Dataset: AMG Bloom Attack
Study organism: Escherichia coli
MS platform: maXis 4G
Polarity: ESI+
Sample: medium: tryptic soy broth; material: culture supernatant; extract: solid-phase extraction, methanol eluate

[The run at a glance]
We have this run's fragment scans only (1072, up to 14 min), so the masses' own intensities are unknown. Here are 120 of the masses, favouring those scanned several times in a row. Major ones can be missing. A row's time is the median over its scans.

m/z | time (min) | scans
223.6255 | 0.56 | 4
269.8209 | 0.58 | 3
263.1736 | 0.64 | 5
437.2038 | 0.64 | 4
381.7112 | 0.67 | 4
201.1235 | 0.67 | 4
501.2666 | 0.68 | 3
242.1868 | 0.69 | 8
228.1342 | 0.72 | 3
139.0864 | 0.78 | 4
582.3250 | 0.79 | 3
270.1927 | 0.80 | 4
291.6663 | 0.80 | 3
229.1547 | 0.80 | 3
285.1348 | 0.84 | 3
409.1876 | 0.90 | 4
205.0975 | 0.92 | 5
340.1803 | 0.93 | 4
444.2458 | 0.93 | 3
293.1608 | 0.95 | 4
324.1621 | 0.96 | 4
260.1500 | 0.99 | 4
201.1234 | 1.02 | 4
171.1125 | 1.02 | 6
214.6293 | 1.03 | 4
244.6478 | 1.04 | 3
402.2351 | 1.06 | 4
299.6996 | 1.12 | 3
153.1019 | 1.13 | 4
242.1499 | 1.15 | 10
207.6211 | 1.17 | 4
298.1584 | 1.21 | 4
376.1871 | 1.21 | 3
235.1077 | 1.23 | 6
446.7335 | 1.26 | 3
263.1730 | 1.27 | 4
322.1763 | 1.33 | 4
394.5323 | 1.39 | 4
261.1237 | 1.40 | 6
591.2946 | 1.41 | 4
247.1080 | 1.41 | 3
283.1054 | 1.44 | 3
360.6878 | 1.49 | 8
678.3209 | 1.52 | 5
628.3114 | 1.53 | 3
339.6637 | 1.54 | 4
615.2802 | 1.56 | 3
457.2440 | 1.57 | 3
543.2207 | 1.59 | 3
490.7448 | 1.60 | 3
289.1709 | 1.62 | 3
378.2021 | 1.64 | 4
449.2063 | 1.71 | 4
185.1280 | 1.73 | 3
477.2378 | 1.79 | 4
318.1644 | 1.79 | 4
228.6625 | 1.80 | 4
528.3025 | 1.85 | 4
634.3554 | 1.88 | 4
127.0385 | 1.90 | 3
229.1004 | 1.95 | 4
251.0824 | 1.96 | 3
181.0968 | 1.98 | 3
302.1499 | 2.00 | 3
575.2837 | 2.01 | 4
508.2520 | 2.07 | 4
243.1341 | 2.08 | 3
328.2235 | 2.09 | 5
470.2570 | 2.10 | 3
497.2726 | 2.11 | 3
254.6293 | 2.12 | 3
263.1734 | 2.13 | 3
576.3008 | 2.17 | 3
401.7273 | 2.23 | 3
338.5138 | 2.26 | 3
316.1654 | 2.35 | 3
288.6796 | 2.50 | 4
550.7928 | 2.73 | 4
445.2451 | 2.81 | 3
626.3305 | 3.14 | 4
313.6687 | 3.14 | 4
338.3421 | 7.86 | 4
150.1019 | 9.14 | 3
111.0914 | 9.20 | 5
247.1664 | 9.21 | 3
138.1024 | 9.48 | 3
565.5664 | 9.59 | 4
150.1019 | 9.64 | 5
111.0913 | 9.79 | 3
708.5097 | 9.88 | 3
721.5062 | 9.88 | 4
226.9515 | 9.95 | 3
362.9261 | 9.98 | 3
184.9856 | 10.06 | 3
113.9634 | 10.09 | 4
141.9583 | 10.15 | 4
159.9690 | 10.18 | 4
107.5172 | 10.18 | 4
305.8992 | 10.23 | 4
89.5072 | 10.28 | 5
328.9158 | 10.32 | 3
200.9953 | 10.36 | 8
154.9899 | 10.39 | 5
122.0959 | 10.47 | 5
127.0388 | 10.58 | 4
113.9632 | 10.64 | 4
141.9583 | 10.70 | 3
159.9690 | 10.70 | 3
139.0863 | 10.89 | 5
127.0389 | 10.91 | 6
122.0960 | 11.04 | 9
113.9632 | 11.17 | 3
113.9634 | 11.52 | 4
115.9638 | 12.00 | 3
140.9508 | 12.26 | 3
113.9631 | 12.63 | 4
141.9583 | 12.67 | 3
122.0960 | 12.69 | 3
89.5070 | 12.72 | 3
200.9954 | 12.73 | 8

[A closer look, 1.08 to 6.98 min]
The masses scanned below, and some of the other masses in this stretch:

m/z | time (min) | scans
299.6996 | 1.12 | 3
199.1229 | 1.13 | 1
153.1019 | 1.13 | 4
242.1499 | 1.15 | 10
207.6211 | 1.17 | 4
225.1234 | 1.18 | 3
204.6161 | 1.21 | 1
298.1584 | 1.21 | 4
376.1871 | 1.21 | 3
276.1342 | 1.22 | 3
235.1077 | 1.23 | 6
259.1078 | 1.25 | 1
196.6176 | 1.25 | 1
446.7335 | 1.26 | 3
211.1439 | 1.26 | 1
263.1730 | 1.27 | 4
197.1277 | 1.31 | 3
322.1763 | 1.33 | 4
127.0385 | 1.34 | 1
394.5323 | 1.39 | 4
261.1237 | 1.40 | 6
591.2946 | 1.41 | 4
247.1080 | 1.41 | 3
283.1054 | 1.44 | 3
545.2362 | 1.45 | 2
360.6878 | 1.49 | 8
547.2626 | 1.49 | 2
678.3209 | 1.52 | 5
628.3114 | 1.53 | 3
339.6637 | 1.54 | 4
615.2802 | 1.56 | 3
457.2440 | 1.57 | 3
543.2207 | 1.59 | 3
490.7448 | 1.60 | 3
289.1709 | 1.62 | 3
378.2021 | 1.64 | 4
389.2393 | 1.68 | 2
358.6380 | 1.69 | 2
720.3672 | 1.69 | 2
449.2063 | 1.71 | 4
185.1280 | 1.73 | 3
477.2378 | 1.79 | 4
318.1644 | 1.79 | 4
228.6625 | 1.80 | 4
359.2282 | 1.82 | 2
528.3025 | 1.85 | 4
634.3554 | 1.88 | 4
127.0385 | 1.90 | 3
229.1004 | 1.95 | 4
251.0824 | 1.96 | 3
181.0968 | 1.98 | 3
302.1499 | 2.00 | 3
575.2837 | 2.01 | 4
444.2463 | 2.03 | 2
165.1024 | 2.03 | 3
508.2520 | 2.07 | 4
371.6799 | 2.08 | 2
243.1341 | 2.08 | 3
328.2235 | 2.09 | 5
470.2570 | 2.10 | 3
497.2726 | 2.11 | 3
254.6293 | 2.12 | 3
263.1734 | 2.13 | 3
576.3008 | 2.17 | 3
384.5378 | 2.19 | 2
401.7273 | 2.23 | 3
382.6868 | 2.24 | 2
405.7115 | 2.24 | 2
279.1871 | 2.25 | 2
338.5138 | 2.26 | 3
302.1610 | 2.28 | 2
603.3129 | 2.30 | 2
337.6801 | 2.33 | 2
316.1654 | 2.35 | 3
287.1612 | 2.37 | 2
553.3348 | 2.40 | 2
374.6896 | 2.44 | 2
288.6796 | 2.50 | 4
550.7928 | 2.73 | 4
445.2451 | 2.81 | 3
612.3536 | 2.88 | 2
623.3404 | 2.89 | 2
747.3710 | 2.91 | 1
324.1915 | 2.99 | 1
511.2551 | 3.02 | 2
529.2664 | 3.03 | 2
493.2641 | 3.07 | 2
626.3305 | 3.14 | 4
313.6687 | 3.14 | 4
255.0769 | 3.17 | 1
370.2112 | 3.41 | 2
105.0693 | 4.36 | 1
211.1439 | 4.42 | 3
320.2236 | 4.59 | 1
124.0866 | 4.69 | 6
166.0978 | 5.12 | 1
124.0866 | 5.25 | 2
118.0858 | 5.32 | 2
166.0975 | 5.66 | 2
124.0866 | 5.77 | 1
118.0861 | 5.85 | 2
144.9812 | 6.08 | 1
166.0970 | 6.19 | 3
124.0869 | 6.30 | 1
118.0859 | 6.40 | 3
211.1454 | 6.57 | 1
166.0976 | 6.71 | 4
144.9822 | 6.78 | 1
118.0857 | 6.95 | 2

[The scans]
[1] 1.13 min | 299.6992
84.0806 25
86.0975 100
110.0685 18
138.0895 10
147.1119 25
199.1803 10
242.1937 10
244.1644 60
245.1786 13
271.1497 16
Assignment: Low-mass fragments fit 86.0975 C5H12N+, 84.0806 C5H10N+. No confident formula. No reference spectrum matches.

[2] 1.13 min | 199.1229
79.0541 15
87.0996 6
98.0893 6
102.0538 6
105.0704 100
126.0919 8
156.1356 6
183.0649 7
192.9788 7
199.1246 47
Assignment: Likely formula C13H14N2 ([M+H]+, ion C13H15N2+).
Possible structures (probability):
1-[(3-methylphenyl)methyl]pyridin-4-imine, Cc1cccc(Cn2ccc(=N)cc2)c1 as [M+H]+, p=0.26
1-[(3-methylphenyl)methyl]pyridin-1-ium-2-amine, Cc1cccc(C[n+]2ccccc2N)c1 as [M]+, p=0.19
1-[(2-methylphenyl)methyl]pyridin-4-imine, Cc1ccccc1Cn1ccc(=N)cc1 as [M+H]+, p=0.13
none of these, p=0.42
Annotated peaks:
m/z 79.0541 C6H7+
m/z 105.0704 C8H9+ (C5H6N2 lost)
m/z 199.1246 precursor

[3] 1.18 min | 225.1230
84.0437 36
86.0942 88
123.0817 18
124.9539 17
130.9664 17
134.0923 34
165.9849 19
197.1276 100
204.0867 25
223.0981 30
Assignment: Losses from the precursor: CO to 197.1276. Low-mass fragments fit 123.0817 C8H11O+. No confident formula. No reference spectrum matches.

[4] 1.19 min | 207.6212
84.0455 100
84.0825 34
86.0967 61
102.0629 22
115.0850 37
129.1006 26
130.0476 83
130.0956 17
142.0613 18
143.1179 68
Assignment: No confident formula. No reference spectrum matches.

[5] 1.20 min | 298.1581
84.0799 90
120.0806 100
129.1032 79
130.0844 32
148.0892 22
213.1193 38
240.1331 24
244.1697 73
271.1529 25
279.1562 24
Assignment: Low-mass fragments fit 129.1032 C6H13N2O+, 84.0799 C5H10N+. Ranked ion formulas (unconfirmed): C14H24N3O2S+, score 0.13. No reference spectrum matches.

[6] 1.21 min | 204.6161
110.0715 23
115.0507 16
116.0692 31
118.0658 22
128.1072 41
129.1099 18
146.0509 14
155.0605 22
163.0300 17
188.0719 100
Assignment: No confident formula. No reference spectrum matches.

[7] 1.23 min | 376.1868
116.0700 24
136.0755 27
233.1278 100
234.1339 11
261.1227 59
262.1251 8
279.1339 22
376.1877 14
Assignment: Likely Pro-Tyr-Pro, O=C(NC(Cc1ccc(O)cc1)C(=O)N1CCCC1C(=O)O)C1CCCN1 or a close isomer (C19H25N3O5, [M+H]+).
Annotated peaks:
m/z 116.0700 C5H10NO2+
m/z 136.0755 C8H10NO+
m/z 233.1278 C13H17N2O2+
m/z 261.1227 C14H17N2O3+
m/z 279.1339 C14H19N2O4+ (C5H7NO lost)
m/z 376.1877 precursor

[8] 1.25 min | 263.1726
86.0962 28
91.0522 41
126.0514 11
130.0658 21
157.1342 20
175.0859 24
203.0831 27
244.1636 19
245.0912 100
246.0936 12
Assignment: Low-mass fragments fit 86.0962 C5H12N+. No confident formula. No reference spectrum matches.

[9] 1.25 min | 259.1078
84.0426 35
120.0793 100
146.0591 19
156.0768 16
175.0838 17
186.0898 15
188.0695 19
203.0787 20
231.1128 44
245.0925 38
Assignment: Ion formula probably C14H15N2O3+.
Annotated peaks:
m/z 84.0426 C4H6NO+
m/z 120.0793 C8H10N+
m/z 146.0591 C9H8NO+
m/z 186.0898 C12H12NO+ (C2H3NO2 lost)
m/z 188.0695 C11H10NO2+ (C3H5NO lost)
m/z 231.1128 C13H15N2O2+ (CO lost)
m/z 245.0925 C13H13N2O3+ (CH2 lost)

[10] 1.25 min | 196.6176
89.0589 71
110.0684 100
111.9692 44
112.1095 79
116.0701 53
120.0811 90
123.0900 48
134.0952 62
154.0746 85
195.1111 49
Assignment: No confident formula. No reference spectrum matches.

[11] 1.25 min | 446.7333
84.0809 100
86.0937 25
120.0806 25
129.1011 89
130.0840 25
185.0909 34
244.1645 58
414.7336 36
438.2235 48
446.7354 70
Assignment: Low-mass fragments fit 120.0806 C8H10N+, 84.0809 C5H10N+. No confident formula. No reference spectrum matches.

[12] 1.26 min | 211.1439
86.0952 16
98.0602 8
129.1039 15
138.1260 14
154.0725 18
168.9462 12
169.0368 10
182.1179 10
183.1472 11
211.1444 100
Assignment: Likely formula C11H18N2O2 ([M+H]+, ion C11H19N2O2+).
Possible structures for C11H18N2O2 [M+H]+ (probability):
Cyclo(proline-leucine), CC(C)CC1NC(=O)C2CCCN2C1=O, p=0.43
none of these, p=0.57
Annotated peaks:
m/z 86.0952 C5H12N+
m/z 98.0602 C5H8NO+
m/z 138.1260 C9H16N+ (C2H3NO2 lost)
m/z 182.1179 C10H16NO2+ (CH3N lost)
m/z 183.1472 C10H19N2O+ (CO lost)
m/z 211.1444 precursor

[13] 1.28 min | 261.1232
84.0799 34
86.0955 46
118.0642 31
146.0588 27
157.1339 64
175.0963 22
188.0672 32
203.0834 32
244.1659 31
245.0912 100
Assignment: Ion formula probably C14H17N2O3+. May be an in-source fragment.

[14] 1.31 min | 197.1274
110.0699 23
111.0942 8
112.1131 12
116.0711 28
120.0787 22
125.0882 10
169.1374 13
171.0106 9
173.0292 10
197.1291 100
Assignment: Composition C10H17N2O2+; not identified further. This scan alone may not settle the call.

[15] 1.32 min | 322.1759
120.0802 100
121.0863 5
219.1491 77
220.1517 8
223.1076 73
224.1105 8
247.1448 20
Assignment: Likely Val-Phe-Gly, CC(C)C(N)C(=O)NC(Cc1ccccc1)C(=O)NCC(=O)O or a close isomer (C16H23N3O4, [M+H]+). Class: Polypeptides.
Annotated peaks:
m/z 120.0802 C8H10N+
m/z 219.1491 C13H19N2O+
m/z 223.1076 C11H15N2O3+ (C5H9NO lost)
m/z 247.1448 C14H19N2O2+ (C2H5NO2 lost)

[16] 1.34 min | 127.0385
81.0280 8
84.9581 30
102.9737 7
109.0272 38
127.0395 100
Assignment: Composition C6H7O3+; not identified further.

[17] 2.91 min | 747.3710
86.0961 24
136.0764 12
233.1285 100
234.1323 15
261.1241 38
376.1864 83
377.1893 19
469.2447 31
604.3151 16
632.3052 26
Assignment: Likely formula C39H50N6O9 ([M+H]+, ion C39H51N6O9+).
Possible structures for C39H50N6O9 [M+H]+ (probability):
CC(C)CC(NC(=O)C(Cc1ccccc1)NC(=O)C1CCC(=O)N1)C(=O)N1CCCC1C(=O)NC(Cc1ccc(O)cc1)C(=O)N1CCCC1C(=O)O (in silico), p=0.18
none of these, p=0.82
Annotated peaks:
m/z 86.0961 C5H12N+
m/z 136.0764 C8H10NO+
m/z 233.1285 C13H17N2O2+
m/z 632.3052 C34H42N5O7+

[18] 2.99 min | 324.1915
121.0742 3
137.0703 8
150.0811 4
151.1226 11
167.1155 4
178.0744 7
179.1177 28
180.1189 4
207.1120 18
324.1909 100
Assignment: Likely formula C16H25N3O4 ([M+H]+, ion C16H26N3O4+).
Annotated peaks:
m/z 121.0742 C7H9N2+
m/z 137.0703 C7H9N2O+
m/z 151.1226 C9H15N2+
m/z 179.1177 C10H15N2O+
m/z 207.1120 C11H15N2O2+
m/z 324.1909 precursor

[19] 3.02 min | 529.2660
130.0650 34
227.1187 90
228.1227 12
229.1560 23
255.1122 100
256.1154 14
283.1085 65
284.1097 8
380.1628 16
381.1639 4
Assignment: Composition C27H37N4O7+; not identified further. Another ion of the same compound would help confirm this.
Annotated peaks:
m/z 130.0650 C9H8N+
m/z 227.1187 C14H15N2O+
m/z 255.1122 C15H15N2O2+

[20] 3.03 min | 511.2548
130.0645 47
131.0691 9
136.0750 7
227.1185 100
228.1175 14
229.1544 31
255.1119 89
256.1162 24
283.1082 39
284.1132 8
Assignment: Likely formula C27H34N4O6 ([M+H]+, ion C27H35N4O6+).
Annotated peaks:
m/z 130.0645 C9H8N+
m/z 136.0750 C8H10NO+
m/z 227.1185 C14H15N2O+
m/z 228.1175 C6H18N3O6+
m/z 229.1544 C11H21N2O3+
m/z 255.1119 C15H15N2O2+
m/z 283.1082 C16H15N2O3+

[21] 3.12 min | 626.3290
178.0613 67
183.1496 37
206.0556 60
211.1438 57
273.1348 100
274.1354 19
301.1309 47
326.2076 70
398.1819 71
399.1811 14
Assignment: Likely formula C31H43N7O7 ([M+H]+, ion C31H44N7O7+).
Annotated peaks:
m/z 178.0613 C8H8N3O2+
m/z 183.1496 C10H19N2O+
m/z 206.0556 C9H8N3O3+
m/z 211.1438 C11H19N2O2+
m/z 398.1819 C20H24N5O4+
m/z 399.1811 C23H27O6+

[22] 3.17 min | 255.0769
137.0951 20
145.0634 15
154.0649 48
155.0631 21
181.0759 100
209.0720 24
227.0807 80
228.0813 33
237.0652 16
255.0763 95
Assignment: Likely formula C14H10N2O3 ([M+H]+, ion C14H11N2O3+).
Possible structures for C14H10N2O3 [M+H]+ (probability):
9H-Pyrido(3,4-b)indole-3-carboxylic acid, 1-acetyl-, CC(=O)c1nc(C(=O)O)cc2c1[nH]c1ccccc12, p=0.15
O=C(O)c1cc2c([nH]c3ccccc32)c(C=CO)n1 (in silico), p=0.10
none of these, p=0.75
Annotated peaks:
m/z 145.0634 C10H9O+
m/z 154.0649 C11H8N+
m/z 181.0759 C12H9N2+ (C2H2O3 lost)
m/z 209.0720 C13H9N2O+ (CH2O2 lost)
m/z 227.0807 C13H11N2O2+ (CO lost)
m/z 237.0652 C14H9N2O2+ (H2O lost)
m/z 255.0763 precursor

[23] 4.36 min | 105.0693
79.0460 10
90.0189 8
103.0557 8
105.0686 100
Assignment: Composition C8H9+; not identified further. This scan alone may not settle the call.

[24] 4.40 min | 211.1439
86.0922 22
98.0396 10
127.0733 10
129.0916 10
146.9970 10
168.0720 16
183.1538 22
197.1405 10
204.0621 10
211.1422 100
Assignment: Composition C11H19N2O2+; not identified further. This scan alone may not settle the call.

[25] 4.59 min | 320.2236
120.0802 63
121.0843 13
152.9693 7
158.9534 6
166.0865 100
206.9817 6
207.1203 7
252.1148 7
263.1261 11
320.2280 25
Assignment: Tentatively Phe-C10:0, CCCCCCCCCC(=O)NC(Cc1ccccc1)C(=O)O or a related isomer (C19H29NO3, [M+H]+). This scan alone may not settle the call.
Possible structures for C19H29NO3 [M+H]+ (probability):
Phe-C10:0, CCCCCCCCCC(=O)NC(Cc1ccccc1)C(=O)O, p=0.38
2-(3,7-dimethyloctanoylamino)-3-phenylpropanoic acid, CC(C)CCCC(C)CC(=O)NC(Cc1ccccc1)C(=O)O, p=0.08
none of these, p=0.54
Annotated peaks:
m/z 120.0802 C8H10N+
m/z 166.0865 C9H12NO2+

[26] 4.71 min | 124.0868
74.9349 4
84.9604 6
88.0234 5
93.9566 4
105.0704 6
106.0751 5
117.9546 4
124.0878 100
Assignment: Ion formula probably C6H10N3+.

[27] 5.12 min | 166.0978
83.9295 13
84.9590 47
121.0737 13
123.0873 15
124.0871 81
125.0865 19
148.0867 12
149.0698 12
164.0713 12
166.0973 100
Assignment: Composition C8H12N3O+; not identified further. This scan alone may not settle the call.

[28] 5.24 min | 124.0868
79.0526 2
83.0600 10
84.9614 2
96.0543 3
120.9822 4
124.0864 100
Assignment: Composition C6H10N3+; not identified further.
Annotated peaks:
m/z 83.0600 C4H7N2+ (C2H3N lost)
m/z 96.0543 C4H6N3+ (C2H4 lost)
m/z 124.0864 precursor

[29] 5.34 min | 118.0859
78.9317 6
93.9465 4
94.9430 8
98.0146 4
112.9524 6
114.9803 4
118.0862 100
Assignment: Ion formula probably C5H12NO2+.

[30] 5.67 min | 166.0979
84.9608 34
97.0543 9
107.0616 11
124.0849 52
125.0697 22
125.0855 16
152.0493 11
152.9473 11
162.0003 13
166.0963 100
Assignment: Composition C8H12N3O+; not identified further. This scan alone may not settle the call.

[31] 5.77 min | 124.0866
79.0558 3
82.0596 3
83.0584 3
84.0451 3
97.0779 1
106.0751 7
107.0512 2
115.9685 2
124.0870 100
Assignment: Ion formula probably C6H10N3+.

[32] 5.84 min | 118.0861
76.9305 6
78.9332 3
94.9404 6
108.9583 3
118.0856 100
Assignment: Composition C5H12NO2+; not identified further. This scan alone may not settle the call.

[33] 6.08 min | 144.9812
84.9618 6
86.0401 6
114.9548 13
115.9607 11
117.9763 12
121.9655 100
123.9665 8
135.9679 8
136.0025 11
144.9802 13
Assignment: Reads as inorganic or metal-containing ion. This scan alone may not settle the call.

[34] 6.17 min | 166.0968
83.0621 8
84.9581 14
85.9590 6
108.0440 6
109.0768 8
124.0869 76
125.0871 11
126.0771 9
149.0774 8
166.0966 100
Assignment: Likely formula C8H11N3O ([M+H]+, ion C8H12N3O+). This scan alone may not settle the call.
Annotated peaks:
m/z 108.0440 C6H6NO+ (C2H6N2 lost)
m/z 109.0768 C6H9N2+ (C2H3NO lost)
m/z 124.0869 C6H10N3+ (C2H2O lost)
m/z 166.0966 precursor

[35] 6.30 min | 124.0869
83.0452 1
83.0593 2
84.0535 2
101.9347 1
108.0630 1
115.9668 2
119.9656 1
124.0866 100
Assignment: Ion formula probably C6H10N3+.

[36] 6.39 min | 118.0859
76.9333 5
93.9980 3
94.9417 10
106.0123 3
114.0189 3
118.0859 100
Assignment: Ion formula probably C5H12NO2+.

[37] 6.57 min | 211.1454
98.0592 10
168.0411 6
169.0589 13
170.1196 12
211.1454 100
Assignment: Composition C11H19N2O2+; not identified further. This scan alone may not settle the call.

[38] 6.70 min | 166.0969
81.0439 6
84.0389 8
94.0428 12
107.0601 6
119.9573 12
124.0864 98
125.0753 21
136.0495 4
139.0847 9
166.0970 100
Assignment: Likely formula C8H11N3O ([M+H]+, ion C8H12N3O+). This scan alone may not settle the call.
Possible structures for C8H11N3O [M+H]+ (probability):
N-(2,5-dimethylpyrimidin-4-yl)acetamide, CC(=O)Nc1nc(C)ncc1C (in silico), p=0.07
N-(2,6-dimethylpyrimidin-4-yl)acetamide, CC(=O)Nc1cc(C)nc(C)n1 (in silico), p=0.06
N-(4,6-dimethylpyrimidin-2-yl)acetamide, CC(=O)Nc1nc(C)cc(C)n1, p=0.05
none of these, p=0.82
Annotated peaks:
m/z 81.0439 C4H5N2+ (C4H7NO lost)
m/z 107.0601 C6H7N2+ (C2H5NO lost)
m/z 124.0864 C6H10N3+ (C2H2O lost)
m/z 136.0495 C6H6N3O+ (C2H6 lost)
m/z 139.0847 C7H11N2O+ (HCN lost)
m/z 166.0970 precursor

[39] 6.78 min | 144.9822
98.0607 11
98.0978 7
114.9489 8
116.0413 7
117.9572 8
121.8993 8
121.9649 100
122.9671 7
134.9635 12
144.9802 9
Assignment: Ion formula probably C5H2N2NaS+. This scan alone may not settle the call. Some main peaks are unassigned, so the spectrum may be mixed.

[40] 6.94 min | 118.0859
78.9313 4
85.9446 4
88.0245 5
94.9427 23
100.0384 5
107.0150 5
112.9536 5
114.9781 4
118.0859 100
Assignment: Ion formula probably C5H12NO2+.

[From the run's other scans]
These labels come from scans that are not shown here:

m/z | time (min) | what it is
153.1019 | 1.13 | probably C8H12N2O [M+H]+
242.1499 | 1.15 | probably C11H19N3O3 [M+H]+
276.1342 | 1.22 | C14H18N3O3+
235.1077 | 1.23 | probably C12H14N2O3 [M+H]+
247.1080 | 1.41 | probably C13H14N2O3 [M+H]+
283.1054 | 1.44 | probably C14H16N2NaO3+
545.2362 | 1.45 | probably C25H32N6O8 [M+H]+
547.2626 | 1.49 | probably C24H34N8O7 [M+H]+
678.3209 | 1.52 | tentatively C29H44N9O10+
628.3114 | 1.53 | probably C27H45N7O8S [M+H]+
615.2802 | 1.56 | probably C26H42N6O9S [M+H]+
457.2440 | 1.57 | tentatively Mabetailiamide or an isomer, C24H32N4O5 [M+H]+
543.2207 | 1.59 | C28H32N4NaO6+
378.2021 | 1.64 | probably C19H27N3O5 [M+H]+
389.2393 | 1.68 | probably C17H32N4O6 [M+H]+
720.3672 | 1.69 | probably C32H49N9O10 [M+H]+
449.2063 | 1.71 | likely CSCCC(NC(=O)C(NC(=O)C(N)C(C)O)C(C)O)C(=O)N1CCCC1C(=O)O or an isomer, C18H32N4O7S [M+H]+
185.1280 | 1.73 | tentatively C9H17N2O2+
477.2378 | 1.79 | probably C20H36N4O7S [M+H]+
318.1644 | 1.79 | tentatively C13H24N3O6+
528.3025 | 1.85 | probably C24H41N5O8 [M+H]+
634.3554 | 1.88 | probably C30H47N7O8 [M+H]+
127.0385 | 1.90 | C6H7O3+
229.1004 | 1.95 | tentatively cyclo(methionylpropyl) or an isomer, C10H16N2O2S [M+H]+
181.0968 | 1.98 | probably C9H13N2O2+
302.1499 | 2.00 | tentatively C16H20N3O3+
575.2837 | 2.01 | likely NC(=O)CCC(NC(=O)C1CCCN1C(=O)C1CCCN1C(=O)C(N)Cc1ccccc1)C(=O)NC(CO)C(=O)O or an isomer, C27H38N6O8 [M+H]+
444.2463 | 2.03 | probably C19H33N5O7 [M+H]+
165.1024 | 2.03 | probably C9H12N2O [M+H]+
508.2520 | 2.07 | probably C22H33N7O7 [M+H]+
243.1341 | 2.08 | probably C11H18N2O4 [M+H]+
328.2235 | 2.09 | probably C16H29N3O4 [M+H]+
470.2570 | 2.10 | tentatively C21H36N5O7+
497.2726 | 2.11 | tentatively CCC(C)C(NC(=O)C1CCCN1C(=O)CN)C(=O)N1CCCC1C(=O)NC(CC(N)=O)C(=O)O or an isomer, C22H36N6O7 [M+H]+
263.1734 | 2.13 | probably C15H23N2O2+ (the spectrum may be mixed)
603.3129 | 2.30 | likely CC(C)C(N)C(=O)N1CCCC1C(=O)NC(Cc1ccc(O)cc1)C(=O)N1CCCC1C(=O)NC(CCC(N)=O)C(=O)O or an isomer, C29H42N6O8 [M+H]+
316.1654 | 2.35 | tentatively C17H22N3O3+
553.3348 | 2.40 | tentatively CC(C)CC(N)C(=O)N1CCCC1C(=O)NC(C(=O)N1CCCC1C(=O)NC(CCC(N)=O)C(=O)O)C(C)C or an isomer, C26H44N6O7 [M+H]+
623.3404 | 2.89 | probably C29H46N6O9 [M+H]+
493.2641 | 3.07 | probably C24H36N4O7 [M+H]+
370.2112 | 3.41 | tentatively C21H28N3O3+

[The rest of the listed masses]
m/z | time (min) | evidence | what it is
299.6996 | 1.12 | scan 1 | unassigned
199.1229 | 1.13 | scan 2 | probably C13H14N2 [M+H]+
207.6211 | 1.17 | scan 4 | unassigned
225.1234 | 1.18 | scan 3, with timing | probably [M+H-NH3]+ of the molecule that gives 242.1499 (C11H19N3O3)
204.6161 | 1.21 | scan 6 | unassigned
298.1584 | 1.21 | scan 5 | unassigned
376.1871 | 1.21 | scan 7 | likely Pro-Tyr-Pro or an isomer, C19H25N3O5 [M+H]+
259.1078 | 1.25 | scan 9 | tentatively C14H15N2O3+
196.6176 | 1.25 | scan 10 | unassigned
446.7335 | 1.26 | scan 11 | unassigned
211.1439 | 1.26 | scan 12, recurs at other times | probably C11H18N2O2 [M+H]+ (perhaps background, or a peak's tail)
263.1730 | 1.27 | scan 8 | unassigned
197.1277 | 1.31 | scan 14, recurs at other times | probably C10H17N2O2+ (perhaps background, or a peak's tail)
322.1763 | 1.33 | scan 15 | likely Val-Phe-Gly or an isomer, C16H23N3O4 [M+H]+
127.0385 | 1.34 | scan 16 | probably C6H7O3+
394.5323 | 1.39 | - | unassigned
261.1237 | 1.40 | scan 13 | tentatively C14H17N2O3+
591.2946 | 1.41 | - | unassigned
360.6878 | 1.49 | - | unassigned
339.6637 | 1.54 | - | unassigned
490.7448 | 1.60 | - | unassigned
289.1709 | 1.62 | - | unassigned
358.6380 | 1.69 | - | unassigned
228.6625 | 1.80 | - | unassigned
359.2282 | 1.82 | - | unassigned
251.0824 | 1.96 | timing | probably [M+Na]+ of the molecule that gives 229.1004 (tentatively cyclo(methionylpropyl) or an isomer)
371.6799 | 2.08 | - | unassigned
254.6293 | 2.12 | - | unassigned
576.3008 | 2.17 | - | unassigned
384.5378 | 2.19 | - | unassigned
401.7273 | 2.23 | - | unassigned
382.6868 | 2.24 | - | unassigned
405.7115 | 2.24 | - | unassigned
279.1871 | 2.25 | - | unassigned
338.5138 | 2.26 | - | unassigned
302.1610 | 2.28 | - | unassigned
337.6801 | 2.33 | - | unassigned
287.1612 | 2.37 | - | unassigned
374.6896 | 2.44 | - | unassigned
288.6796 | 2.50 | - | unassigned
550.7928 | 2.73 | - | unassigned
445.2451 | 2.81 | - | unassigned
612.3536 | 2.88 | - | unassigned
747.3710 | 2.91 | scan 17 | probably C39H50N6O9 [M+H]+
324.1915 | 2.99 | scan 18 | probably C16H25N3O4 [M+H]+
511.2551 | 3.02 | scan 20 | probably C27H34N4O6 [M+H]+
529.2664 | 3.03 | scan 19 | probably C27H37N4O7+
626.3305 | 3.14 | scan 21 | probably C31H43N7O7 [M+H]+
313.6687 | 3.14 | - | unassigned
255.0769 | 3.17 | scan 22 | probably C14H10N2O3 [M+H]+
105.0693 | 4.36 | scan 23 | probably C8H9+
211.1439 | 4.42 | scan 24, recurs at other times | probably C11H19N2O2+ (perhaps background, or a peak's tail)
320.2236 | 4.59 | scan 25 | tentatively Phe-C10:0 or an isomer, C19H29NO3 [M+H]+
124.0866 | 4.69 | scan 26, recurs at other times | tentatively C6H10N3+ (perhaps background, or a peak's tail)
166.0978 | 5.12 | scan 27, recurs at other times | probably C8H12N3O+ (perhaps background, or a peak's tail)
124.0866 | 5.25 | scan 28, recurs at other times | C6H10N3+ (perhaps background, or a peak's tail)
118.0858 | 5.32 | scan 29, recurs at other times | tentatively C5H12NO2+ (perhaps background, or a peak's tail)
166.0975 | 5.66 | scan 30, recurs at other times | probably C8H12N3O+ (perhaps background, or a peak's tail)
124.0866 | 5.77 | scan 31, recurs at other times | tentatively C6H10N3+ (perhaps background, or a peak's tail)
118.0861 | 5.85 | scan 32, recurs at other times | probably C5H12NO2+ (perhaps background, or a peak's tail)
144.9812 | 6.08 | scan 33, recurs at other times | probably an inorganic or metal-containing ion (perhaps background, or a peak's tail)
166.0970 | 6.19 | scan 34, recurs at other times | probably C8H11N3O [M+H]+ (perhaps background, or a peak's tail)
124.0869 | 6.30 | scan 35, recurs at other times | tentatively C6H10N3+ (perhaps background, or a peak's tail)
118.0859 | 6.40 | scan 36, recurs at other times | tentatively C5H12NO2+ (perhaps background, or a peak's tail)
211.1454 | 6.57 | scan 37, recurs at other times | probably C11H19N2O2+ (perhaps background, or a peak's tail)
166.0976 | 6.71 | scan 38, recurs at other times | probably C8H11N3O [M+H]+ (perhaps background, or a peak's tail)
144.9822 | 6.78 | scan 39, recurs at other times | tentatively C5H2N2NaS+ (the spectrum may be mixed) (perhaps background, or a peak's tail)
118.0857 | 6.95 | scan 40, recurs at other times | tentatively C5H12NO2+ (perhaps background, or a peak's tail)

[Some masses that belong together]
- At 1.15 min, 2 masses probably come from one molecule, C11H19N3O3: 242.1499 [M+H]+ and 225.1234 [M+H-NH3]+.
- At 1.95 min, 2 masses probably come from one molecule, tentatively cyclo(methionylpropyl) or an isomer (C10H16N2O2S): 229.1004 [M+H]+ and 251.0824 [M+Na]+.